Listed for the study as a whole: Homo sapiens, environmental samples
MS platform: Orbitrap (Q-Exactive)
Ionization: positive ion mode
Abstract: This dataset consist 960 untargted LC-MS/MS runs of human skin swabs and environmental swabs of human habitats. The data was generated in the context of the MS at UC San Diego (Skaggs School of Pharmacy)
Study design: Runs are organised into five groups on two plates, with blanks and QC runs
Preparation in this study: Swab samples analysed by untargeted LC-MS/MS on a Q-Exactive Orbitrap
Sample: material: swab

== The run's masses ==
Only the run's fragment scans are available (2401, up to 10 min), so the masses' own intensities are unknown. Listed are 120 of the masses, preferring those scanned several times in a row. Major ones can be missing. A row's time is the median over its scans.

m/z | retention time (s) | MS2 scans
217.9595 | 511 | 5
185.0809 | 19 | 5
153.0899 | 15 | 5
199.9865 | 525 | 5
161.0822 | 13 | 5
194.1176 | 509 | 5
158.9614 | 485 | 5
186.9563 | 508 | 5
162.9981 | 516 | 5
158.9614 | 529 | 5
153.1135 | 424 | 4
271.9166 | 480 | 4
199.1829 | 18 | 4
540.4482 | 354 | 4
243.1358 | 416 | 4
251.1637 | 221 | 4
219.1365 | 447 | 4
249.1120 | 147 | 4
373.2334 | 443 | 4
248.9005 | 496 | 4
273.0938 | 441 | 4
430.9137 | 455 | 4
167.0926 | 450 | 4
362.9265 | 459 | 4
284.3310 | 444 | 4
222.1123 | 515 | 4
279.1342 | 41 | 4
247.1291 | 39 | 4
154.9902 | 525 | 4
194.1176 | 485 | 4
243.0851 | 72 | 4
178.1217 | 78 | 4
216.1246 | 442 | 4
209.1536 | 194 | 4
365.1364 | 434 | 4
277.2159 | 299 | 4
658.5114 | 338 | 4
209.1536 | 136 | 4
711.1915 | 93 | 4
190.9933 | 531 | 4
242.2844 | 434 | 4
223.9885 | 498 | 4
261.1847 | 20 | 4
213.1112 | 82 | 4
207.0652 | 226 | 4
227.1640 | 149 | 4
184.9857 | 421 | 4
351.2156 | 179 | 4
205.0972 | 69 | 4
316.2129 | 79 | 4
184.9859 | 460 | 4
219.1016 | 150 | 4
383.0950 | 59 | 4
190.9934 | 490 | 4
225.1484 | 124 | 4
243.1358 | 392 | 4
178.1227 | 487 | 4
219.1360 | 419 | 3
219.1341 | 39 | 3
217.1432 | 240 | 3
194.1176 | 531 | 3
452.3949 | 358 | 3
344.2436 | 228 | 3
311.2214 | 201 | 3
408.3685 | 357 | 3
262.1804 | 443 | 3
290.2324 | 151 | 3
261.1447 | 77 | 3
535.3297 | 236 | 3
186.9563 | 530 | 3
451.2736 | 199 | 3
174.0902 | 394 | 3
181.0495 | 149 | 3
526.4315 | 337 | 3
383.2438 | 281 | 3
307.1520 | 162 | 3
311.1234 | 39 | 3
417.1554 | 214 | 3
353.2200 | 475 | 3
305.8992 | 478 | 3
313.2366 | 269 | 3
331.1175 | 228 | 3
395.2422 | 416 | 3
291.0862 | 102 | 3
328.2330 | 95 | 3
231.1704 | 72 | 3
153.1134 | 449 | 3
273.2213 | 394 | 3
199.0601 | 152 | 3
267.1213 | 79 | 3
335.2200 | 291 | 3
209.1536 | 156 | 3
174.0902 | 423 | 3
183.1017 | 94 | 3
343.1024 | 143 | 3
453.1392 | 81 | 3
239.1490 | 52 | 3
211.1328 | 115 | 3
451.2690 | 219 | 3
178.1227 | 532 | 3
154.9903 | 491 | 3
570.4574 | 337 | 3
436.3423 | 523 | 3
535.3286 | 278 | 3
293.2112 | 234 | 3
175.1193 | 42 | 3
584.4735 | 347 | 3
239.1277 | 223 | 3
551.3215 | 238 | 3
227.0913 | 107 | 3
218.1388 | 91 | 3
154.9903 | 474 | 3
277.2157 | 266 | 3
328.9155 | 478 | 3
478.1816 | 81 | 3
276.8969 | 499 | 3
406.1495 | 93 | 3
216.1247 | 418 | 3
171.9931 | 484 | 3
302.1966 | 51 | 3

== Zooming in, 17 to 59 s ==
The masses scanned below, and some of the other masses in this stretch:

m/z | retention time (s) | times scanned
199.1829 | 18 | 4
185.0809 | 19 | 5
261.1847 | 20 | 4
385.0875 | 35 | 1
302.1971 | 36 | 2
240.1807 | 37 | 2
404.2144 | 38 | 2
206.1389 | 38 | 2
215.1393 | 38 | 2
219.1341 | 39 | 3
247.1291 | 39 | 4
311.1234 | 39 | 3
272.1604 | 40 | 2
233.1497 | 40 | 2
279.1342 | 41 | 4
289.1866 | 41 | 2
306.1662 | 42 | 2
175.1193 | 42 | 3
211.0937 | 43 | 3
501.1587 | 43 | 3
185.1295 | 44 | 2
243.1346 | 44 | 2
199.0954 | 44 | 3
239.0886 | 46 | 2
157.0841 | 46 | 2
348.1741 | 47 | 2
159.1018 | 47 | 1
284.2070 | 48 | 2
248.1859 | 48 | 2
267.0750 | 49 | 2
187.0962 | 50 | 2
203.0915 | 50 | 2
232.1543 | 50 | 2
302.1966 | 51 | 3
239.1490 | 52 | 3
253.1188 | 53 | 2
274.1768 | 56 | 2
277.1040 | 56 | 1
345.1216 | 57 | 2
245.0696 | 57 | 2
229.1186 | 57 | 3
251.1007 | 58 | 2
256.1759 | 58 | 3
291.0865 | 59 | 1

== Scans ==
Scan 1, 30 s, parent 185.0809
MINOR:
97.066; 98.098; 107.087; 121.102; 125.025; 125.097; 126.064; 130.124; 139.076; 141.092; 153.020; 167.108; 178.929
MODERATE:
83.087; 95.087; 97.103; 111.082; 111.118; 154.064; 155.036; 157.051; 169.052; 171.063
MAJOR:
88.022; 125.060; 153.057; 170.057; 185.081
Losses from the precursor: C2H4O2 to 125.060. Assigned ions: 139.076 C8H11O2+, 125.060 C7H9O2+. Likely formula C9H12O4 ([M+H]+, ion C9H13O4+).

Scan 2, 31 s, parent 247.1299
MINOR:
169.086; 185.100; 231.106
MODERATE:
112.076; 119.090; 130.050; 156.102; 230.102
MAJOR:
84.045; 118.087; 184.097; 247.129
Losses from the precursor: C5H7NO3 to 118.087. Assigned ions: 118.087 C5H12NO2+, 84.045 C4H6NO+. [M+H]+ of C10H18N2O5, probably gamma-glutamylvaline, CC(C)C(NC(=O)CCC(N)C(=O)O)C(=O)O. Confidence 0.71.
Candidates for C10H18N2O5 [M+H]+, with the chance of each:
gamma-glutamylvaline, CC(C)C(NC(=O)CCC(N)C(=O)O)C(=O)O 0.71
2-amino-5-[[(1S)-1-carboxybutyl]amino]-5-oxopentanoic acid, CCCC(NC(=O)CCC(N)C(=O)O)C(=O)O 0.08
other 0.21

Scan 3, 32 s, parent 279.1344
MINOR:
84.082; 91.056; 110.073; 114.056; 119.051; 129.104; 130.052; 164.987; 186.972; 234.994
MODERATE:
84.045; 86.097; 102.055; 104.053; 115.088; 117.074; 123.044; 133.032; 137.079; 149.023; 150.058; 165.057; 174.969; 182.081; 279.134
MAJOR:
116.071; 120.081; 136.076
Assigned product ions: 182.081 C9H12NO3+, 136.076 C8H10NO+, 120.081 C8H10N+, 116.071 C5H10NO2+. Tentatively tyrosyl-proline, NC(Cc1ccc(O)cc1)C(=O)N1CCCC1C(=O)O or a related isomer (C14H18N2O4, [M+H]+). Confidence 0.61. Likely class: Carboxylic acids and derivatives.
Candidates for C14H18N2O4 [M+H]+, with the chance of each:
tyrosyl-proline, NC(Cc1ccc(O)cc1)C(=O)N1CCCC1C(=O)O 0.27
NC(Cc1ccc(O)cc1)C(=O)OC(=O)C1CCCN1 0.06
prolyltyrosine, O=C(O)C(Cc1ccc(O)cc1)NC(=O)C1CCCN1 0.03
other 0.64

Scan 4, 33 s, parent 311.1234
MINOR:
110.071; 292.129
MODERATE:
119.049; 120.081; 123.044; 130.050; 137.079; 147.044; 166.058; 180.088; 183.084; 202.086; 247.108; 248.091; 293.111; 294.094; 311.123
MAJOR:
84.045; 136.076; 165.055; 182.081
Losses from the precursor: CH2O2 + H2O to 247.108, C5H7NO3 to 182.081. Assigned ions: 182.081 C9H12NO3+, 165.055 C9H9O3+, 136.076 C8H10NO+. [M+H]+ of C14H18N2O6, probably Glutamyltyrosine, NC(CCC(=O)NC(Cc1ccc(O)cc1)C(=O)O)C(=O)O. Confidence 0.87.
Candidates for C14H18N2O6 [M+H]+, with the chance of each:
Glutamyltyrosine, NC(CCC(=O)NC(Cc1ccc(O)cc1)C(=O)O)C(=O)O 0.87
other 0.13

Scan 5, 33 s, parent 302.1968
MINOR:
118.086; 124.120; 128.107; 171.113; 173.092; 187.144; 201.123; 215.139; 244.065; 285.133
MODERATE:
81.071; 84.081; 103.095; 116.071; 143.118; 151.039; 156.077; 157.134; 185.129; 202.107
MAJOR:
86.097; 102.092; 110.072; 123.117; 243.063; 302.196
[M+H]+ of C15H27NO5; best candidate, uncertain: CC1(C)CC(OC(=O)CCC(=O)O)CC(C)(C)N1CCO. This scan alone may not settle the call. Confidence 0.64.
Candidates for C15H27NO5 [M+H]+, with the chance of each:
CC1(C)CC(OC(=O)CCC(=O)O)CC(C)(C)N1CCO 0.64
other 0.36

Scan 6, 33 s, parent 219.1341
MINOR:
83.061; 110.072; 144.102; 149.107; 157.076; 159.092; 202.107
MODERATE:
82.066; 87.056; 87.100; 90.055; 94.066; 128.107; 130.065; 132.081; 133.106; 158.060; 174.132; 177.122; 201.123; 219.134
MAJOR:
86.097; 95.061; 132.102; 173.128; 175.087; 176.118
Losses from the precursor: H2O to 201.123, CH2O2 to 173.128. Tentatively Serylleucine, CC(C)CC(NC(=O)C(N)CO)C(=O)O or a related isomer (C9H18N2O4, [M+H]+). Confidence 0.52.

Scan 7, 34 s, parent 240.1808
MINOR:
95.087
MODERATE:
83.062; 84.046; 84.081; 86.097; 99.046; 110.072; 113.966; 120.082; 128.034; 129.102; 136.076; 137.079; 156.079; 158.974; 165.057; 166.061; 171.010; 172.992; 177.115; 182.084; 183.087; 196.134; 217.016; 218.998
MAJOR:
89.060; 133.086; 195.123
Losses from the precursor: C2H7N to 195.123. [M+NH4]+ of C10H22O5, probably 3,6,9,12-Tetraoxatetradecan-1-ol, CCOCCOCCOCCOCCO. Confidence 0.72. Likely class: Organooxygen compounds. This scan alone may not settle the call.
Candidates for C10H22O5 [M+NH4]+, with the chance of each:
3,6,9,12-Tetraoxatetradecan-1-ol, CCOCCOCCOCCOCCO 0.72
other 0.28

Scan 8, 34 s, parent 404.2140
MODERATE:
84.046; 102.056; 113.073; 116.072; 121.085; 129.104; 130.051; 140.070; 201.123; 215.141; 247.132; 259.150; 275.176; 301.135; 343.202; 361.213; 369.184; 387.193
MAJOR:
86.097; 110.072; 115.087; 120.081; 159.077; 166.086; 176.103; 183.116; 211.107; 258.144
Peaks explained: 159.077 C6H11N2O3+, 120.081 C8H10N+, 86.097 C5H12N+. Tentatively CC(C)C(NC(=O)C(N)CCC(=O)O)C(=O)NC(CCCNC(N)=O)C(=O)O or a related isomer (C16H29N5O7, [M+H]+). Confidence 0.62.

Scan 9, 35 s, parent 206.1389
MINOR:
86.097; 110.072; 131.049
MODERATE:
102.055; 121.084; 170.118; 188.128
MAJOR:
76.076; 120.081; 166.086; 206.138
Losses from the precursor: H2O to 188.128. Assigned product ions: 188.128 C9H18NO3+, 170.118 C9H16NO2+, 120.081 C8H10N+, 102.055 C4H8NO2+, 76.076 C3H10NO+. [M+H]+ of C9H19NO4, probably Dexpanthenol, CC(C)(CO)C(O)C(=O)NCCCO. Confidence 0.74.
Candidates for C9H19NO4 [M+H]+, with the chance of each:
Dexpanthenol, CC(C)(CO)C(O)C(=O)NCCCO 0.74
other 0.26

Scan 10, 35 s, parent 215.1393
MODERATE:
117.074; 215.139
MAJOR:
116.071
Ion formula probably C10H19N2O3+. Confidence 0.65.

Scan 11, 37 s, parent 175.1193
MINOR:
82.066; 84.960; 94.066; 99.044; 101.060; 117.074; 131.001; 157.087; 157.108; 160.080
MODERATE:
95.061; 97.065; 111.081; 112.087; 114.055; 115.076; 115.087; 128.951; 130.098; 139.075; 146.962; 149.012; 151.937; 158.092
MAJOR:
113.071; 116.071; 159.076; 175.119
Losses from the precursor: NH3 to 158.092, CH3NO to 130.098. Fragments: 116.071 C5H10NO2+, 115.087 C5H11N2O+, 113.071 C5H9N2O+. Ion formula C6H15N4O2+; adduct and structure open. Confidence 0.92.

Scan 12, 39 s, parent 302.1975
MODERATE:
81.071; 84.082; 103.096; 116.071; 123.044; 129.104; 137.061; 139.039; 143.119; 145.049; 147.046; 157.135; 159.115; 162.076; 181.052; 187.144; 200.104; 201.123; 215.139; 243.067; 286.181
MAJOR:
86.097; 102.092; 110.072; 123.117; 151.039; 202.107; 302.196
Peaks explained: 102.092 C5H12NO+, 86.097 C5H12N+. Ion formula probably C15H28NO5+. Confidence 0.66.
Candidates for C15H27NO5 [M+H]+, with the chance of each:
CC1(C)CC(O)CC(C)(C)N1CCOC(=O)CCC(=O)O 0.41
CC1(C)CC(OC(=O)CCC(=O)O)CC(C)(C)N1CCO 0.08
other 0.51

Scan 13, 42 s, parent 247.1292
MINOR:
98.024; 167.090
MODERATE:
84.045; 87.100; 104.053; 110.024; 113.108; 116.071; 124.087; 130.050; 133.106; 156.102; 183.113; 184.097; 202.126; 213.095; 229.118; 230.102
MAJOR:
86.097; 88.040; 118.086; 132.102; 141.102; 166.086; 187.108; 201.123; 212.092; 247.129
Losses from the precursor: H2O + NH3 to 212.092, CH2O2 to 201.123, C2H4O2 to 187.108, C5H7NO3 to 118.086. Assigned ions: 132.102 C6H14NO2+, 86.097 C5H12N+. Likely formula C10H18N2O5 ([M+H]+, ion C10H19N2O5+). Confidence 1.00.

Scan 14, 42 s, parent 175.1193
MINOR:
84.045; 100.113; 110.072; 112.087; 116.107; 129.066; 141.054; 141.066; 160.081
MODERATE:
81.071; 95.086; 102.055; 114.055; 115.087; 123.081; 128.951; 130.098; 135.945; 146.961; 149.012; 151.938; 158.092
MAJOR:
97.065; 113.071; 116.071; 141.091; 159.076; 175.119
Losses from the precursor: NH3 to 158.092, CH3NO to 130.098. Likely formula C6H14N4O2 ([M+H]+, ion C6H15N4O2+).

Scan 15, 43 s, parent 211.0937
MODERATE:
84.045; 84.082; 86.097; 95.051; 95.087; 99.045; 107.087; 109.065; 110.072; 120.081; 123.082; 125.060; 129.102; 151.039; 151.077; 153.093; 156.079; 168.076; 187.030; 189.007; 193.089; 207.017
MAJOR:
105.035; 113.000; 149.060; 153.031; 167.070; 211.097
Fragments with one fitting formula: 129.102 C6H13N2O+, 120.081 C8H10N+. Formula: undetermined. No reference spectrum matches.

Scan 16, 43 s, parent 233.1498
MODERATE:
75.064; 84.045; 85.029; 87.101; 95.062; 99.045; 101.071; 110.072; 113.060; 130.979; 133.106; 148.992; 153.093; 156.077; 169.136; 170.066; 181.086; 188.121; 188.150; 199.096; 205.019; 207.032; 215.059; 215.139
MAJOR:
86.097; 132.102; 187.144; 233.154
Losses from the precursor: H2O to 215.139, CH2O2 to 187.144. Fragments with one fitting formula: 132.102 C6H14NO2+, 101.071 C4H9N2O+, 86.097 C5H12N+, 85.029 C4H5O2+, 84.045 C4H6NO+. Formula: undetermined. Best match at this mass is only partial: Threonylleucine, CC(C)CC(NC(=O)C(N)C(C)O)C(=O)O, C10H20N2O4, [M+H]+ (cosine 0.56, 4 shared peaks).

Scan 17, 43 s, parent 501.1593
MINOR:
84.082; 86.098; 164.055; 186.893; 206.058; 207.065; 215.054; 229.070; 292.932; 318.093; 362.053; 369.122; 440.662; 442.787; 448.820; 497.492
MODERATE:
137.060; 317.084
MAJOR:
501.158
Fragment formulas: 317.084 C11H18NaO9+, 137.060 C8H9O2+. Tentatively COc1cc(OC)c(OC2OC(COC3OCC(O)(CO)C3O)C(O)C(O)C2O)c(OC)c1 or a related isomer (C20H30O13, [M+Na]+). Confidence 0.50. Likely class: Organooxygen compounds.

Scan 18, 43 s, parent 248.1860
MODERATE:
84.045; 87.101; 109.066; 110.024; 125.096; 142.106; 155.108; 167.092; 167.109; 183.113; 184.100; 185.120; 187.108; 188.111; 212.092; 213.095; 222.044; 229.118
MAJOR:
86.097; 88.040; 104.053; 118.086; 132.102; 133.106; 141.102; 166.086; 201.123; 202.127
Ion formula probably C12H26NO4+. This scan alone may not settle the call. Some main peaks are unassigned, so the spectrum may be mixed.

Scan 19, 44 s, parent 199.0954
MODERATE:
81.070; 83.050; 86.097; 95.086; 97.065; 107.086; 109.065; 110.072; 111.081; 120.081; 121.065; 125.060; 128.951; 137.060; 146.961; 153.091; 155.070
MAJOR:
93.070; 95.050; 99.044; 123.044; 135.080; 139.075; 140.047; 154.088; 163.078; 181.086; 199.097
Losses from the precursor: H2O to 181.086, CH2O2 to 153.091, C2H4O2 to 139.075, CH2O2 + H2O to 135.080. Fragments with one fitting formula: 135.080 C9H11O+, 123.044 C7H7O2+, 99.044 C5H7O2+, 95.050 C6H7O+, 93.070 C7H9+. Formula: undetermined. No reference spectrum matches.

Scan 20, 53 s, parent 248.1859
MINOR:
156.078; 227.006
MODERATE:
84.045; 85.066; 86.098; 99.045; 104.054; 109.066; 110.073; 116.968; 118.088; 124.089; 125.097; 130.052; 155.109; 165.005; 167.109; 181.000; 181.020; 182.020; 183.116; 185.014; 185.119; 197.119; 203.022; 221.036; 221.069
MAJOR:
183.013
Ion formula probably C12H26NO4+. This scan alone may not settle the call. Some main peaks are unassigned, so the spectrum may be mixed.

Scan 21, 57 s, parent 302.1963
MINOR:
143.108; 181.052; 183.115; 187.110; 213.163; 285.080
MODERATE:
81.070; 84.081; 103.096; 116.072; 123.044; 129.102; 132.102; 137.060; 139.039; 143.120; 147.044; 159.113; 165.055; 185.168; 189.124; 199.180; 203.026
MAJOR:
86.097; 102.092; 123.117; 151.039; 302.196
Fragments: 151.039 C8H7O3+, 147.044 C9H7O2+, 123.117 C9H15+, 123.044 C7H7O2+, 102.092 C5H12NO+, 86.097 C5H12N+. [M+H]+ of C15H27NO5; best candidate, uncertain: CC1(C)CC(OC(=O)CCC(=O)O)CC(C)(C)N1CCO. Confidence 0.68.
Candidates for C15H27NO5 [M+H]+, with the chance of each:
CC1(C)CC(OC(=O)CCC(=O)O)CC(C)(C)N1CCO 0.68
other 0.32

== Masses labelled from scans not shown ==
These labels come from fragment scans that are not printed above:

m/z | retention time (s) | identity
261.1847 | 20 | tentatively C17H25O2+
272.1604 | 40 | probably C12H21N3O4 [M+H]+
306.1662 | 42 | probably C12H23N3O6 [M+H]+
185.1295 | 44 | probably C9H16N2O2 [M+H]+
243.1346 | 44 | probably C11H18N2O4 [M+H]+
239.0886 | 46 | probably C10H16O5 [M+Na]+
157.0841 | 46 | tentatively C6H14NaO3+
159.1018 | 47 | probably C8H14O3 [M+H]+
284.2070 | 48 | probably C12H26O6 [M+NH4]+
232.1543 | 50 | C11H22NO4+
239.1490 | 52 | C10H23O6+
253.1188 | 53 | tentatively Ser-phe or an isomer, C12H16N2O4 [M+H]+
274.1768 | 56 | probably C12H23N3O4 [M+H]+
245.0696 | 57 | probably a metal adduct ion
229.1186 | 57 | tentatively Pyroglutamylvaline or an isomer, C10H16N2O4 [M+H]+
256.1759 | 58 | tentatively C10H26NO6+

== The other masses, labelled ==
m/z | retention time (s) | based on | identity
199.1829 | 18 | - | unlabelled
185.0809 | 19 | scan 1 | probably C9H12O4 [M+H]+
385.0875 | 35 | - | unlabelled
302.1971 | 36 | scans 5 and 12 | tentatively CC1(C)CC(OC(=O)CCC(=O)O)CC(C)(C)N1CCO, C15H27NO5 [M+H]+, usually a lab contaminant
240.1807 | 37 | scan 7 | likely 3,6,9,12-Tetraoxatetradecan-1-ol, C10H22O5 [M+NH4]+, usually a lab contaminant
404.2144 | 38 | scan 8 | tentatively CC(C)C(NC(=O)C(N)CCC(=O)O)C(=O)NC(CCCNC(N)=O)C(=O)O or an isomer, C16H29N5O7 [M+H]+
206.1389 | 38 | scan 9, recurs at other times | likely Dexpanthenol, C9H19NO4 [M+H]+ (perhaps background, or a peak's tail)
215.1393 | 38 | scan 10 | tentatively C10H19N2O3+
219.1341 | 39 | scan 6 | tentatively Serylleucine or an isomer, C9H18N2O4 [M+H]+
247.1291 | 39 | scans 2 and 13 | likely gamma-glutamylvaline, C10H18N2O5 [M+H]+
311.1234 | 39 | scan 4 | likely Glutamyltyrosine, C14H18N2O6 [M+H]+
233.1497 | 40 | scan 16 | unlabelled
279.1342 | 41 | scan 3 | tentatively tyrosyl-proline or an isomer, C14H18N2O4 [M+H]+
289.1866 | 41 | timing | probably [M+NH4]+ of the molecule that gives 272.1604 (C12H21N3O4)
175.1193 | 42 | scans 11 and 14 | probably C6H14N4O2 [M+H]+
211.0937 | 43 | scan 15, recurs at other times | unlabelled (perhaps background, or a peak's tail)
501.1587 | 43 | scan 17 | tentatively COc1cc(OC)c(OC2OC(COC3OCC(O)(CO)C3O)C(O)C(O)C2O)c(OC)c1 or an isomer, C20H30O13 [M+Na]+
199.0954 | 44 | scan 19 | unlabelled
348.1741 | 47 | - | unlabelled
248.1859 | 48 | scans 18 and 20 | tentatively C12H26NO4+ (the spectrum may be mixed)
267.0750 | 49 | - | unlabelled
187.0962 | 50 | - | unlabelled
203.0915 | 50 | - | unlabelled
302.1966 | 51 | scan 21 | tentatively CC1(C)CC(OC(=O)CCC(=O)O)CC(C)(C)N1CCO, C15H27NO5 [M+H]+, usually a lab contaminant
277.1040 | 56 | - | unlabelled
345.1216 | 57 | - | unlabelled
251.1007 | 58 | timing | probably [M+Na]+ of the molecule that gives 229.1186 (tentatively Pyroglutamylvaline or an isomer)
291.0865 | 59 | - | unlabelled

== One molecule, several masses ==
- At 40 s, 2 masses probably come from one molecule, C12H21N3O4: 272.1604 [M+H]+ and 289.1866 [M+NH4]+.
- At 57 s, 2 masses probably come from one molecule, tentatively Pyroglutamylvaline or an isomer (C10H16N2O4): 229.1186 [M+H]+ and 251.1007 [M+Na]+.